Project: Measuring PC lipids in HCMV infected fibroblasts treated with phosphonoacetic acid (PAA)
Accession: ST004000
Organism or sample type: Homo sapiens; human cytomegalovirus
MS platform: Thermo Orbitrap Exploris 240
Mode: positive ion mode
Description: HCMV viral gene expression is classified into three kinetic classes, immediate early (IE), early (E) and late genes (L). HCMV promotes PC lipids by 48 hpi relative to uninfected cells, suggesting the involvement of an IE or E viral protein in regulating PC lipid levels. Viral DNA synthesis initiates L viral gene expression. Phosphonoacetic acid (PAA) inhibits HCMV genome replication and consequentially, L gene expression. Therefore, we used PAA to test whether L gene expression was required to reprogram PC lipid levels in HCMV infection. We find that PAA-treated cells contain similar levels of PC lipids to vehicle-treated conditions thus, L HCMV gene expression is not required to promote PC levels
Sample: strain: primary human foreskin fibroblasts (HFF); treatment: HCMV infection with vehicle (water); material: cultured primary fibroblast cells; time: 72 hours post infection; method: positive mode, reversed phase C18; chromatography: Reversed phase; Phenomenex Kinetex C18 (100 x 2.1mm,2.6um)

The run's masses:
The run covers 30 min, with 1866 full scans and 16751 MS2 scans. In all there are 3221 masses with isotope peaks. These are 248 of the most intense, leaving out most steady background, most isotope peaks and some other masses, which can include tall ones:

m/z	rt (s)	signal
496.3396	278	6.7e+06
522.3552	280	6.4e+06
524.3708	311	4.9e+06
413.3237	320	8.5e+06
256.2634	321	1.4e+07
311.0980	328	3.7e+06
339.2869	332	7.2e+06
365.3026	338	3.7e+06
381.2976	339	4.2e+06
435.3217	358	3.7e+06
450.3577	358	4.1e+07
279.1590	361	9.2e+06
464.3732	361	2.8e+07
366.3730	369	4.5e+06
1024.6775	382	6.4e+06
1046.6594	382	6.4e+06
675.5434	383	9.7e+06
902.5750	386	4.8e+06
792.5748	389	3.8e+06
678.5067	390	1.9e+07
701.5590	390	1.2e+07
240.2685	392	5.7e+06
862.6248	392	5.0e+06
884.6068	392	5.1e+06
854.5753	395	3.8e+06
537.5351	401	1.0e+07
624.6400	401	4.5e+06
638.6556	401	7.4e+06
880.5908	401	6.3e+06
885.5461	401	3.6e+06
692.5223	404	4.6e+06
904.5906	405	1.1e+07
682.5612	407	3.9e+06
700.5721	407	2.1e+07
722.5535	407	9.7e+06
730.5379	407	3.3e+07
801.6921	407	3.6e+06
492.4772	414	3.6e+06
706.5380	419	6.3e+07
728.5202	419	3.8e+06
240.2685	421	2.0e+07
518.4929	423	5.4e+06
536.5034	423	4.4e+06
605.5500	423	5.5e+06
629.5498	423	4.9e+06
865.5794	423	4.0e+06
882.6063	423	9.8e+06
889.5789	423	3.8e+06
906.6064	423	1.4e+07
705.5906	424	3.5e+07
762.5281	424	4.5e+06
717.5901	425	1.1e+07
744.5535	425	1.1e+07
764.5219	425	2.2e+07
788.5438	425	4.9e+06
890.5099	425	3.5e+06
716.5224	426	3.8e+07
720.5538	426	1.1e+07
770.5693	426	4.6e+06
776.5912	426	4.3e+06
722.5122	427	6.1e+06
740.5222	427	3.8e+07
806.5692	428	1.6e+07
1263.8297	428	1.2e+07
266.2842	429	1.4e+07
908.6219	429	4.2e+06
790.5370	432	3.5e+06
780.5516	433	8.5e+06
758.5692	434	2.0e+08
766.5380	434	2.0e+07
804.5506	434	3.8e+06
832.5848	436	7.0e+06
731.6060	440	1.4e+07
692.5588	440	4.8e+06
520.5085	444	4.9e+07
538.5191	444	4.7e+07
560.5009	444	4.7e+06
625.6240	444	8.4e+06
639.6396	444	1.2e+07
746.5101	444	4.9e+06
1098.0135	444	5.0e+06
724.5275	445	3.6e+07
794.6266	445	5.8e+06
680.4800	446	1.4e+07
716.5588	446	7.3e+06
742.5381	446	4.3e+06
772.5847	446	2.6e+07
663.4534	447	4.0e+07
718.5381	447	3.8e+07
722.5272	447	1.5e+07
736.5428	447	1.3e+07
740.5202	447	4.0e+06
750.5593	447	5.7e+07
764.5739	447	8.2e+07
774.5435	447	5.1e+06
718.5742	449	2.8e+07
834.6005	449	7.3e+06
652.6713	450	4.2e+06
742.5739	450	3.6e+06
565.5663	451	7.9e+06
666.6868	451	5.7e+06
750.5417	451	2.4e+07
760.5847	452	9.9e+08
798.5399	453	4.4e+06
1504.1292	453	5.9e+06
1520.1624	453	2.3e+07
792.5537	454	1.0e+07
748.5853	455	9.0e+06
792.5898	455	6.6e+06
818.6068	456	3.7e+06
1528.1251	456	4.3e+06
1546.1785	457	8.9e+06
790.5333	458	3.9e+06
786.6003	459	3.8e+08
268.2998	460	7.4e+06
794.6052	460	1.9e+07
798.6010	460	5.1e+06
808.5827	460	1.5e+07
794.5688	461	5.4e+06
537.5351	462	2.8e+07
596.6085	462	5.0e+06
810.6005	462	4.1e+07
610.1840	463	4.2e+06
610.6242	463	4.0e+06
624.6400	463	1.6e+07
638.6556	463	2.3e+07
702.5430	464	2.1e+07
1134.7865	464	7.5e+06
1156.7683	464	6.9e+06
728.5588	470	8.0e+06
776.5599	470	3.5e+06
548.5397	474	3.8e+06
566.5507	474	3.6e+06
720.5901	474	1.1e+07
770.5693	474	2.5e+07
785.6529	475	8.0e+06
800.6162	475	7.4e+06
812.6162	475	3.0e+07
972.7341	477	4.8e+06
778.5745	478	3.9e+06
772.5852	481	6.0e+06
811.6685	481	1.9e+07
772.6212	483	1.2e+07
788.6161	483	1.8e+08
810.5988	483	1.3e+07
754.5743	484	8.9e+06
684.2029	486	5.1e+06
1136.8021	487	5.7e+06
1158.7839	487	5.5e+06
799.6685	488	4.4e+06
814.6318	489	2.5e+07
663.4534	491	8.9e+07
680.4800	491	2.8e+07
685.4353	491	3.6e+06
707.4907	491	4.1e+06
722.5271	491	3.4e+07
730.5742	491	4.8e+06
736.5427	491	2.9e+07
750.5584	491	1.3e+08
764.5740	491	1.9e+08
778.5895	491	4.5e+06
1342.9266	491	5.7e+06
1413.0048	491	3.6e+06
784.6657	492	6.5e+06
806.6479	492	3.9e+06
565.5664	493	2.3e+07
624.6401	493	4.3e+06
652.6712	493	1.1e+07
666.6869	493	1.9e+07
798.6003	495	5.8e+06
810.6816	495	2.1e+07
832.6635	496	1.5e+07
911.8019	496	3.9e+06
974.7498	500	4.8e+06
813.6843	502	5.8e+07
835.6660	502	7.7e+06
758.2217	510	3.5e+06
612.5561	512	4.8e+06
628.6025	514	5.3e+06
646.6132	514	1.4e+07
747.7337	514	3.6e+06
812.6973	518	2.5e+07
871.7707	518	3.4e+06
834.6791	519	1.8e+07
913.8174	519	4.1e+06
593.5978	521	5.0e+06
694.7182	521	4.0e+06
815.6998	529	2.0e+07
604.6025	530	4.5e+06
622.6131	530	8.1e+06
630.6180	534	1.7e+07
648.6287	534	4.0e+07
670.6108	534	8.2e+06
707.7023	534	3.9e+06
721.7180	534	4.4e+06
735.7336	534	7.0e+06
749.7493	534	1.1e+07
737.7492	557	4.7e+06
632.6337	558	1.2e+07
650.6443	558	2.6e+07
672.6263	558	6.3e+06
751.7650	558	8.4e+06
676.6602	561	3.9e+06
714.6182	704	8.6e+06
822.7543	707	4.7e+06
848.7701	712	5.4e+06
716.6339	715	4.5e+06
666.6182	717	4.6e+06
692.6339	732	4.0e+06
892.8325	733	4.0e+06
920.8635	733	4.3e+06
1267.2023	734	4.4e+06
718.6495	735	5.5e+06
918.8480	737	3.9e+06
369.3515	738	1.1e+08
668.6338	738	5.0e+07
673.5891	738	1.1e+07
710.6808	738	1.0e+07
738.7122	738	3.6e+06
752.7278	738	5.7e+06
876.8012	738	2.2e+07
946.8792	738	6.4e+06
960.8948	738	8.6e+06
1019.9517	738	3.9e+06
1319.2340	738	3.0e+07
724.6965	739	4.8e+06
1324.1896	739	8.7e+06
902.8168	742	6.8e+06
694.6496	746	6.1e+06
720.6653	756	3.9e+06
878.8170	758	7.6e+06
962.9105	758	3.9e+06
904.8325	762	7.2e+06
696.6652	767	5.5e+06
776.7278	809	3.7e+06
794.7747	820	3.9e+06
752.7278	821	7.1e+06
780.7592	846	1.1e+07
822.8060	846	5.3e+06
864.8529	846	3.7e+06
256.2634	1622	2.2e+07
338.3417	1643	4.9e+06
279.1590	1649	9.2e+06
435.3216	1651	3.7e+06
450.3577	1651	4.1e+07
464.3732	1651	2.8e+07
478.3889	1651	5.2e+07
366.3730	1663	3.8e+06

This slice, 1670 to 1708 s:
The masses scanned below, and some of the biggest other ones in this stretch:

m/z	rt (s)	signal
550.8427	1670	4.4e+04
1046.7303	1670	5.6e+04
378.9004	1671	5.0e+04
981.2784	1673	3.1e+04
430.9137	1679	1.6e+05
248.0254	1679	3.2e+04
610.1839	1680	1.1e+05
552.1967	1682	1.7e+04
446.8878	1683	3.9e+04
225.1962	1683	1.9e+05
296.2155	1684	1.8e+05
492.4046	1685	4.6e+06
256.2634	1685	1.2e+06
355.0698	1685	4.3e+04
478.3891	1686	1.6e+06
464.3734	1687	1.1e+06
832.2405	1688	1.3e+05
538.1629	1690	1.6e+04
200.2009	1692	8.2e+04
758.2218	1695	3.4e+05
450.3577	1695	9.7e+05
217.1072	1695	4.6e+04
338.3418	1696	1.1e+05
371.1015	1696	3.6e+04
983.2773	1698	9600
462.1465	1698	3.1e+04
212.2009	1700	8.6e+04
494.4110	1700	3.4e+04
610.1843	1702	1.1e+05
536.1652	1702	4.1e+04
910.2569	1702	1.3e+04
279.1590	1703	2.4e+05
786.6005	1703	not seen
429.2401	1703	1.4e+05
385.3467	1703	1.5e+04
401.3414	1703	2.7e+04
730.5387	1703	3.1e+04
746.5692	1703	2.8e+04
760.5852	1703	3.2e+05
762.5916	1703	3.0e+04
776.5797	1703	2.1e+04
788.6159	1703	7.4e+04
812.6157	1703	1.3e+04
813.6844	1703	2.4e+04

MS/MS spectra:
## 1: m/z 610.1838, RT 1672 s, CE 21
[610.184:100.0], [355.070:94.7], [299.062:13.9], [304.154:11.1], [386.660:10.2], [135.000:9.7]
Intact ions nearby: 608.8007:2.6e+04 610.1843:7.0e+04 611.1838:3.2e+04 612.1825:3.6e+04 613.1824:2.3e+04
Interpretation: Likely siloxane background ion. A better scan would help confirm this.

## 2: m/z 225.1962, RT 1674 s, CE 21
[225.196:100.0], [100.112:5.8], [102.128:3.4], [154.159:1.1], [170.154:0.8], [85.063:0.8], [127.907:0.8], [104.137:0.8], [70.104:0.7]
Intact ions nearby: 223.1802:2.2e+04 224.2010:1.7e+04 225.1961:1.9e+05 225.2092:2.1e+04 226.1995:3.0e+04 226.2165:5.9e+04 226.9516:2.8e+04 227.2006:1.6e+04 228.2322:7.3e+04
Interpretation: Ion formula C13H25N2O+; adduct and structure open.
Peaks:
m/z 225.196 C13H25N2O+ precursor
m/z 170.154 C10H20NO+ (C3H5N lost)
m/z 154.159 C10H20N+ (C3H5NO lost)
m/z 102.128 C6H16N+
m/z 100.112 C6H14N+

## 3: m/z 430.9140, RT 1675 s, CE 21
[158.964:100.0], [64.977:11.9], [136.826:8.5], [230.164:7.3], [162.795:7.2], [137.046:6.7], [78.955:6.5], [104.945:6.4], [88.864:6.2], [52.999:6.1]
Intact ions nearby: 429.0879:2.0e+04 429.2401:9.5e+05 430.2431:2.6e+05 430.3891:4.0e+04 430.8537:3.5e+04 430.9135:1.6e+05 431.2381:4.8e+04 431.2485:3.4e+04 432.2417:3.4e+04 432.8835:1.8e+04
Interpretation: Likely salt cluster ion. The spectrum may be mixed.

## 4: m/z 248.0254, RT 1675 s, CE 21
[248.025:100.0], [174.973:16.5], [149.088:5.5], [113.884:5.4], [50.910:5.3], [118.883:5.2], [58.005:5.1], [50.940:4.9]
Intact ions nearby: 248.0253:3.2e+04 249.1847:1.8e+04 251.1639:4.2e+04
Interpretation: Likely inorganic or metal-containing ion.

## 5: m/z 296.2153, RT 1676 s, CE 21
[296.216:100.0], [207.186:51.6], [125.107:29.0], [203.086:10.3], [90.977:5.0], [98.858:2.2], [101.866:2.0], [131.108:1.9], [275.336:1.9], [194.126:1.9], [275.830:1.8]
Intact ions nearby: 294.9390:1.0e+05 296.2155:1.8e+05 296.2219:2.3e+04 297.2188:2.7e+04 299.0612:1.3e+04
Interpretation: Formula candidates: C16H30N3S+, score 0.29.

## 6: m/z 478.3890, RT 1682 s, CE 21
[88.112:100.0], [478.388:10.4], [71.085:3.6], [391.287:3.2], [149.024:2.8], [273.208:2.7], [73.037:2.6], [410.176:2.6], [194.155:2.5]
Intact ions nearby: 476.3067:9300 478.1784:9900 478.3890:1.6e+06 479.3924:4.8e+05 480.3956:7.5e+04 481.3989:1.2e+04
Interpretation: Tentative composition C29H52NO4+.
Peaks:
m/z 478.388 C29H52NO4+ precursor
m/z 88.112 C5H14N+

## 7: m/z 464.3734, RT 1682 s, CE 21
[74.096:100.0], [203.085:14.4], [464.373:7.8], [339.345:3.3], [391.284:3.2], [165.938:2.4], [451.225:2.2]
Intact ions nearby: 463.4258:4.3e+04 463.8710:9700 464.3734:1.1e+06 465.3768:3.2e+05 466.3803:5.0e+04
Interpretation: Tentative composition C28H50NO4+.
Peaks:
m/z 464.373 C28H50NO4+ precursor
m/z 74.096 C4H12N+

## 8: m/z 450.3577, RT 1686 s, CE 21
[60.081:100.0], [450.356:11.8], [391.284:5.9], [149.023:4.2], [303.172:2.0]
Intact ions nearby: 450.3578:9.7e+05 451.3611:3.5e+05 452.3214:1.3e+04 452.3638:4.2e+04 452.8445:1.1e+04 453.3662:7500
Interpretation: Ion formula C27H48NO4+; adduct and structure open.
Peaks:
m/z 450.356 C27H48NO4+ precursor
m/z 391.284 C24H39O4+ (C3H9N lost)
m/z 149.023 C8H5O3+
m/z 60.081 C3H10N+

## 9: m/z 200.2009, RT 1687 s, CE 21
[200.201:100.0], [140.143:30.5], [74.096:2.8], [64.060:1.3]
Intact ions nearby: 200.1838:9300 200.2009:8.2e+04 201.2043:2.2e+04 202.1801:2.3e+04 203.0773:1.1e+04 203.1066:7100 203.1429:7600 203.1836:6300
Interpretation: Ion formula C12H26NO+; adduct and structure open.
Peaks:
m/z 200.201 C12H26NO+ precursor
m/z 140.143 C9H18N+ (C3H8O lost)
m/z 74.096 C4H12N+

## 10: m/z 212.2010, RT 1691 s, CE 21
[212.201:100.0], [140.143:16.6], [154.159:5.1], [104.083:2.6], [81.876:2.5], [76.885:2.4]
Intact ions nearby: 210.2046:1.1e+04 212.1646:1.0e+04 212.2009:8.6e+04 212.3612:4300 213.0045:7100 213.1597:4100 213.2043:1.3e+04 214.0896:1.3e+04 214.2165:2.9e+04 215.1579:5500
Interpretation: Ion formula C13H26NO+; adduct and structure open.
Peaks:
m/z 212.201 C13H26NO+ precursor
m/z 154.159 C10H20N+ (C3H6O lost)
m/z 140.143 C9H18N+ (C4H8O lost)

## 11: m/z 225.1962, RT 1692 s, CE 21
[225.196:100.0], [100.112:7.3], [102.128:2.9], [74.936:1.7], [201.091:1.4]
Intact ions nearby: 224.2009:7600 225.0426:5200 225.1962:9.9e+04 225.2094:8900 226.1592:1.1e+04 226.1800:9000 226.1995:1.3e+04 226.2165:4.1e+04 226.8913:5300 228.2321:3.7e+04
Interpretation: Ion formula C13H25N2O+; adduct and structure open.
Peaks:
m/z 225.196 C13H25N2O+ precursor
m/z 102.128 C6H16N+
m/z 100.112 C6H14N+
Ranked candidates for C13H24N2O [M+H]+:
Dicyclohexylurea, O=C(NC1CCCCC1)NC1CCCCC1, p=36%
none of these, p=64%

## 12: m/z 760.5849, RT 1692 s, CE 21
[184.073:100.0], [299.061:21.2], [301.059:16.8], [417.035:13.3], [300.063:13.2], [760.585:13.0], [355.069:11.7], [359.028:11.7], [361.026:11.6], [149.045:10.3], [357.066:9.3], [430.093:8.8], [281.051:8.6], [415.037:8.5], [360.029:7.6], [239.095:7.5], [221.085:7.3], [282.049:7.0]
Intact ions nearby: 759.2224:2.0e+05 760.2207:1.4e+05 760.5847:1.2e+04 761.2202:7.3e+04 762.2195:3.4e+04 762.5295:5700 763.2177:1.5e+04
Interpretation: Likely formula C42H82NO8P ([M+H]+, ion C42H83NO8P+). Likely class: Glycerophospholipids.
Peaks:
m/z 760.585 C42H83NO8P+ precursor
m/z 184.073 C5H15NO4P+
m/z 149.045 C5H9O5+

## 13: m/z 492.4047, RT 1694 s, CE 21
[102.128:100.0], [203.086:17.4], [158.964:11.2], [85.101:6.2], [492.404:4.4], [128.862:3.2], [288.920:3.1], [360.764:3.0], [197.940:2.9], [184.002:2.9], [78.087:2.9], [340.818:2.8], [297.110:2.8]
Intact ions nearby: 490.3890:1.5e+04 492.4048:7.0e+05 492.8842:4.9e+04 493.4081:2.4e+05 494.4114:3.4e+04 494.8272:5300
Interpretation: Tentatively CCCCCCNC(=O)CCC(C)C1CCC2C3C(O)CC4CC(O)CCC4(C)C3CC(O)C12C or a related isomer (C30H53NO4, [M+H]+). A better scan would help confirm this.
Peaks:
m/z 492.404 C30H54NO4+ precursor
m/z 102.128 C6H16N+
m/z 85.101 C6H13+
Ranked candidates for C30H53NO4 [M+H]+:
CCCCCCNC(=O)CCC(C)C1CCC2C3C(O)CC4CC(O)CCC4(C)C3CC(O)C12C, p=36%
CCCCCCNC(=O)CCC(C)C1CCC2C3C(O)C(O)C4CC(O)CCC4(C)C3CCC12C (in silico), p=5%
none of these, p=59%

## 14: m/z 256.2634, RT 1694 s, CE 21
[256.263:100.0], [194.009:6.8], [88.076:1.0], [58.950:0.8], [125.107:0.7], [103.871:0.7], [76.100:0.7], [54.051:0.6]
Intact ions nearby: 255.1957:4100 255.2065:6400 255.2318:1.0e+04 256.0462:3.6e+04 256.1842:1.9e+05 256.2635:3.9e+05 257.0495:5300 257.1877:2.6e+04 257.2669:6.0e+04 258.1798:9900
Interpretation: Tentative composition C16H34NO+. May be an in-source fragment.

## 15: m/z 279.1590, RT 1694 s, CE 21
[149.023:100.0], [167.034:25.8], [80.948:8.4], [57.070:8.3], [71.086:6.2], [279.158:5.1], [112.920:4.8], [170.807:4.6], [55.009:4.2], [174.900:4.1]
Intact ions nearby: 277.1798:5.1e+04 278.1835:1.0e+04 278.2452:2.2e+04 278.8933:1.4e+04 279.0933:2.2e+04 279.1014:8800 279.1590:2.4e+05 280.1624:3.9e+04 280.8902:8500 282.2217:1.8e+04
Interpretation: [M+H]+ of C16H22O4; best candidate, uncertain: MEHP, CCCCC(CC)COC(=O)c1ccccc1C(=O)O. Likely class: Benzene and substituted derivatives.
Peaks:
m/z 279.158 C16H23O4+ precursor
m/z 167.034 C8H7O4+
m/z 149.023 C8H5O3+
m/z 71.086 C5H11+
m/z 57.070 C4H9+
Ranked candidates for C16H22O4 [M+H]+:
MEHP, CCCCC(CC)COC(=O)c1ccccc1C(=O)O, p=66%
Octyl hydrogen phthalate, CCCCCCCCOC(=O)c1ccccc1C(=O)O, p=4%
none of these, p=30%

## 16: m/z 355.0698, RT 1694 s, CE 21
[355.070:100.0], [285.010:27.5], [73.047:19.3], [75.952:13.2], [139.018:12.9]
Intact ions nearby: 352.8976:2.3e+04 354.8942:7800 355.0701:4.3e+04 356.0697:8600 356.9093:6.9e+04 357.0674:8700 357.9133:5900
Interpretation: Likely siloxane background ion. A better scan would help confirm this.

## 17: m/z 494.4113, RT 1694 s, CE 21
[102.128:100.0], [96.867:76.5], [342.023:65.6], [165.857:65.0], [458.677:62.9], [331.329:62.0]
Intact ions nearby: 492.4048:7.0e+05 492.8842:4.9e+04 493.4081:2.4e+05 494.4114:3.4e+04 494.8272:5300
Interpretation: Tentative composition C30H54NO4+. What was isolated is the M+2 isotope of that ion.

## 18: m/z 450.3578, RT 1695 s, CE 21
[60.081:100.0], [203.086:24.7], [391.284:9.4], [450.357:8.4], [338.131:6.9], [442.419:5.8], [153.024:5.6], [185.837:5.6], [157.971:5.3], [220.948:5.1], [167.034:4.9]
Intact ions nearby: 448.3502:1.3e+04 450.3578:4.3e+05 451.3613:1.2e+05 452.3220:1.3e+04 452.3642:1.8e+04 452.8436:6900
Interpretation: Ion formula C27H48NO4+; adduct and structure open.
Peaks:
m/z 450.357 C27H48NO4+ precursor
m/z 391.284 C24H39O4+ (C3H9N lost)
m/z 167.034 C8H7O4+
m/z 60.081 C3H10N+

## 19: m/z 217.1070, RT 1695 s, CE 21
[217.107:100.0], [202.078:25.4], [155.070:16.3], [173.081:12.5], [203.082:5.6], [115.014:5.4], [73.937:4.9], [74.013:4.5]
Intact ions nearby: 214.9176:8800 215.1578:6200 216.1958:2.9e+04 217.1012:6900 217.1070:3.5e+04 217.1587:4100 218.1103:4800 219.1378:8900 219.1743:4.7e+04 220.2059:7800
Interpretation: Tentative composition C10H17O5+. A better scan would help confirm this.

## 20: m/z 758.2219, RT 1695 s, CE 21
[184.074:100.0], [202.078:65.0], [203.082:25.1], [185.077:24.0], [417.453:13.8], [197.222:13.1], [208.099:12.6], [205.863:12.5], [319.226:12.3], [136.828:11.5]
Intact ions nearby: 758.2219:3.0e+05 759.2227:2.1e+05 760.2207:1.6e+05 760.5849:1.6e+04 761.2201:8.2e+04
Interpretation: Likely siloxane background ion. A better scan would help confirm this.

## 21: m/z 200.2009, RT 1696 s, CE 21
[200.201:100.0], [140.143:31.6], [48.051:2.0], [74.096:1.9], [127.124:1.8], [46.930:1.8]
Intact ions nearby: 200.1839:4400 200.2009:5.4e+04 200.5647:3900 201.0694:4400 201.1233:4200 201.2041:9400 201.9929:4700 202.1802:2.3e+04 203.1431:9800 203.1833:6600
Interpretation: Likely formula C12H25NO ([M+H]+, ion C12H26NO+).
Peaks:
m/z 200.201 C12H26NO+ precursor
m/z 140.143 C9H18N+ (C3H8O lost)
m/z 74.096 C4H12N+

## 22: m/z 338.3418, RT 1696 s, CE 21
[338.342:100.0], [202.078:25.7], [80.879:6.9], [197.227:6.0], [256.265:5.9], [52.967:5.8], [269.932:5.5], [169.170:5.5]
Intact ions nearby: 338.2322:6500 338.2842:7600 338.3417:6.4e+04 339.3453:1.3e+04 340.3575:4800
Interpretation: Tentative composition C22H44NO+. A better scan would help confirm this.

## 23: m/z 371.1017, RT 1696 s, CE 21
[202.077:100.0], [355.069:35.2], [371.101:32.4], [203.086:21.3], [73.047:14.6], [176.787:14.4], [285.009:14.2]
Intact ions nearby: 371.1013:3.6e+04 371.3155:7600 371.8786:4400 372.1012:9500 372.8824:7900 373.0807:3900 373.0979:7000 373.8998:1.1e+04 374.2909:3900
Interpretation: Likely siloxane background ion.

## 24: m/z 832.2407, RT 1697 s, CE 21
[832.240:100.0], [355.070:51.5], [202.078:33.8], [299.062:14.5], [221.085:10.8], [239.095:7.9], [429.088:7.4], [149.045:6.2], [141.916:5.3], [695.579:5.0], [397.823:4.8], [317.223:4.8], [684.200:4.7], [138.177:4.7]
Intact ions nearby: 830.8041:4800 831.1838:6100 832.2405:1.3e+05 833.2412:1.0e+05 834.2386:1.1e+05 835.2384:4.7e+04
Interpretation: Likely siloxane background ion. A better scan would help confirm this.

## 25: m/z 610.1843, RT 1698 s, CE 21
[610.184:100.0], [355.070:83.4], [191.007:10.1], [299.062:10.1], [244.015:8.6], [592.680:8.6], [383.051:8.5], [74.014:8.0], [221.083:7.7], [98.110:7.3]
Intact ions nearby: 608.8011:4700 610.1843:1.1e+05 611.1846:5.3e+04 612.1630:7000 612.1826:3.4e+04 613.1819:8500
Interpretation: Likely siloxane background ion. A better scan would help confirm this.

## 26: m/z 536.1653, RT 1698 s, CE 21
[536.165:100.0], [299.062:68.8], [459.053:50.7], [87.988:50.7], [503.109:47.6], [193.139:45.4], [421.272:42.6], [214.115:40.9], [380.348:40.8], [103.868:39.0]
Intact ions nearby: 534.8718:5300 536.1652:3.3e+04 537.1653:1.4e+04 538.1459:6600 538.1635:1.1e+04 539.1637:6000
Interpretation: Likely siloxane background ion. A better scan would help confirm this.

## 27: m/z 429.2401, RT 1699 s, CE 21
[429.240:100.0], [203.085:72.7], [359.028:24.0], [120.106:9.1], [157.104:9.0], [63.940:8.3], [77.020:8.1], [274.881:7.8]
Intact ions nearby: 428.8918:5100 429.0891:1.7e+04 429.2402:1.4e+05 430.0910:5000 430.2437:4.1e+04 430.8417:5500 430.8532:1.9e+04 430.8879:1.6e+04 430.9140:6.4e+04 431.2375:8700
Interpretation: Likely siloxane background ion. A better scan would help confirm this.

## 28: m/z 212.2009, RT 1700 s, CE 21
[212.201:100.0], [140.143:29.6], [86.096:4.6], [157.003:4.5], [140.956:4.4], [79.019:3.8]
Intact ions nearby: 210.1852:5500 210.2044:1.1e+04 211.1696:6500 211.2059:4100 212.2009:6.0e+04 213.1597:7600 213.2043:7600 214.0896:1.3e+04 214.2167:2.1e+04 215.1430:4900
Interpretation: Ion formula C13H26NO+; adduct and structure open.
Peaks:
m/z 212.201 C13H26NO+ precursor
m/z 140.143 C9H18N+ (C4H8O lost)
m/z 86.096 C5H12N+

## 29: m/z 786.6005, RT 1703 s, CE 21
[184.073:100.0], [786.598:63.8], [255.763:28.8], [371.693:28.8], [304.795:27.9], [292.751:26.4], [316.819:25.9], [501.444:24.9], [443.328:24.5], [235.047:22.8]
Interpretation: PC 36:2, C44H84NO8P, [M+H]+; phosphatidylcholine by its class-specific fragments.
Peaks:
m/z 786.598 C44H85NO8P+ precursor
m/z 501.444 C30H62O3P+
m/z 443.328 C25H48O4P+
m/z 235.047 C11H9NO5+•
m/z 184.073 C5H15NO4P+

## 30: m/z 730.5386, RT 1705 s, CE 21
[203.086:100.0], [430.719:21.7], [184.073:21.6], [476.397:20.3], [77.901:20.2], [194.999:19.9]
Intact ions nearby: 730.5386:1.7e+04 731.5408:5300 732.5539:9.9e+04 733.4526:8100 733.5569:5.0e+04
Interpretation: Likely formula C40H76NO8P ([M+H]+, ion C40H77NO8P+).
Peaks:
m/z 203.086 C16H11+
m/z 184.073 C5H15NO4P+

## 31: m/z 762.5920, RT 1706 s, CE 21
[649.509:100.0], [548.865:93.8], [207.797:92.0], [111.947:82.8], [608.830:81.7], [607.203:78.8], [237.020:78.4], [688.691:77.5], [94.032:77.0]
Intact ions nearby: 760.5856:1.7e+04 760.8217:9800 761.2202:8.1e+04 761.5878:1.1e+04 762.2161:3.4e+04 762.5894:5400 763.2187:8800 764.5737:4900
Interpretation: Tentative composition C42H83NO8P+. What was isolated is the M+2 isotope of that ion. The spectrum may be mixed.

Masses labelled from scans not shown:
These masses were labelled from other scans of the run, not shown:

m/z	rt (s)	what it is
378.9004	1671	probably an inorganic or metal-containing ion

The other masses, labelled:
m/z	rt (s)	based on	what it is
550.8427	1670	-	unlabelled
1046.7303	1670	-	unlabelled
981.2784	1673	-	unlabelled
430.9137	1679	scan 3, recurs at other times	probably a salt cluster ion (perhaps background, or a peak's tail)
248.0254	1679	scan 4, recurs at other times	probably an inorganic or metal-containing ion (perhaps background, or a peak's tail)
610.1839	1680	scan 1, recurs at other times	probably a siloxane background ion (perhaps background, or a peak's tail)
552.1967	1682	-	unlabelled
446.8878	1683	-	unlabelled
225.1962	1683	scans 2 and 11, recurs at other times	C13H25N2O+ (perhaps background, or a peak's tail)
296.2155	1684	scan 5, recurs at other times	unlabelled (perhaps background, or a peak's tail)
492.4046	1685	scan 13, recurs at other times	tentatively CCCCCCNC(=O)CCC(C)C1CCC2C3C(O)CC4CC(O)CCC4(C)C3CC(O)C12C or an isomer, C30H53NO4 [M+H]+ (perhaps background, or a peak's tail)
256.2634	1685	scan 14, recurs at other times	tentatively C16H34NO+ (perhaps background, or a peak's tail)
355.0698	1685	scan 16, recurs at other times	probably a siloxane background ion (perhaps background, or a peak's tail)
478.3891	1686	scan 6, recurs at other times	tentatively C29H52NO4+ (perhaps background, or a peak's tail)
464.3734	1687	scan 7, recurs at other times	tentatively C28H50NO4+ (perhaps background, or a peak's tail)
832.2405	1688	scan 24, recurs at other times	probably a siloxane background ion (perhaps background, or a peak's tail)
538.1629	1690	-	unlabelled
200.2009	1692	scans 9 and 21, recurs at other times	probably C12H25NO [M+H]+ (perhaps background, or a peak's tail)
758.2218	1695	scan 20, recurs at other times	probably a siloxane background ion (perhaps background, or a peak's tail)
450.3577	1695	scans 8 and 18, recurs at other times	C27H48NO4+ (perhaps background, or a peak's tail)
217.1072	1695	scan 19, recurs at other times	tentatively C10H17O5+ (perhaps background, or a peak's tail)
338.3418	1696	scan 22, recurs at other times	tentatively C22H44NO+ (perhaps background, or a peak's tail)
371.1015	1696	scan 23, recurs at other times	probably a siloxane background ion (perhaps background, or a peak's tail)
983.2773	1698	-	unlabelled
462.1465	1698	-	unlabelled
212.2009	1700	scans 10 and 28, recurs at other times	C13H26NO+ (perhaps background, or a peak's tail)
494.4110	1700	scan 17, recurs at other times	perhaps an isotope peak of C30H54NO4+ (perhaps background, or a peak's tail)
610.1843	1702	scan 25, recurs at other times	probably a siloxane background ion (perhaps background, or a peak's tail)
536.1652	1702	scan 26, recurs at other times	probably a siloxane background ion (perhaps background, or a peak's tail)
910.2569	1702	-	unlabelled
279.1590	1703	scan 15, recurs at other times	tentatively MEHP, C16H22O4 [M+H]+, usually a lab contaminant (perhaps background, or a peak's tail)
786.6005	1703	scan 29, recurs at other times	PC 36:2, C44H84NO8P [M+H]+ (not in the survey scan, so doubtful) (perhaps background, or a peak's tail)
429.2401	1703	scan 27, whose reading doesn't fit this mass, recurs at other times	unlabelled (perhaps background, or a peak's tail)
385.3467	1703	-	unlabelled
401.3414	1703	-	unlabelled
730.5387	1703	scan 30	probably C40H76NO8P [M+H]+
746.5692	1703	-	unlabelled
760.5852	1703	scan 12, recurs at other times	probably C42H82NO8P [M+H]+ (perhaps background, or a peak's tail)
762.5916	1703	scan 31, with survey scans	probably an isotope peak of 760.5852
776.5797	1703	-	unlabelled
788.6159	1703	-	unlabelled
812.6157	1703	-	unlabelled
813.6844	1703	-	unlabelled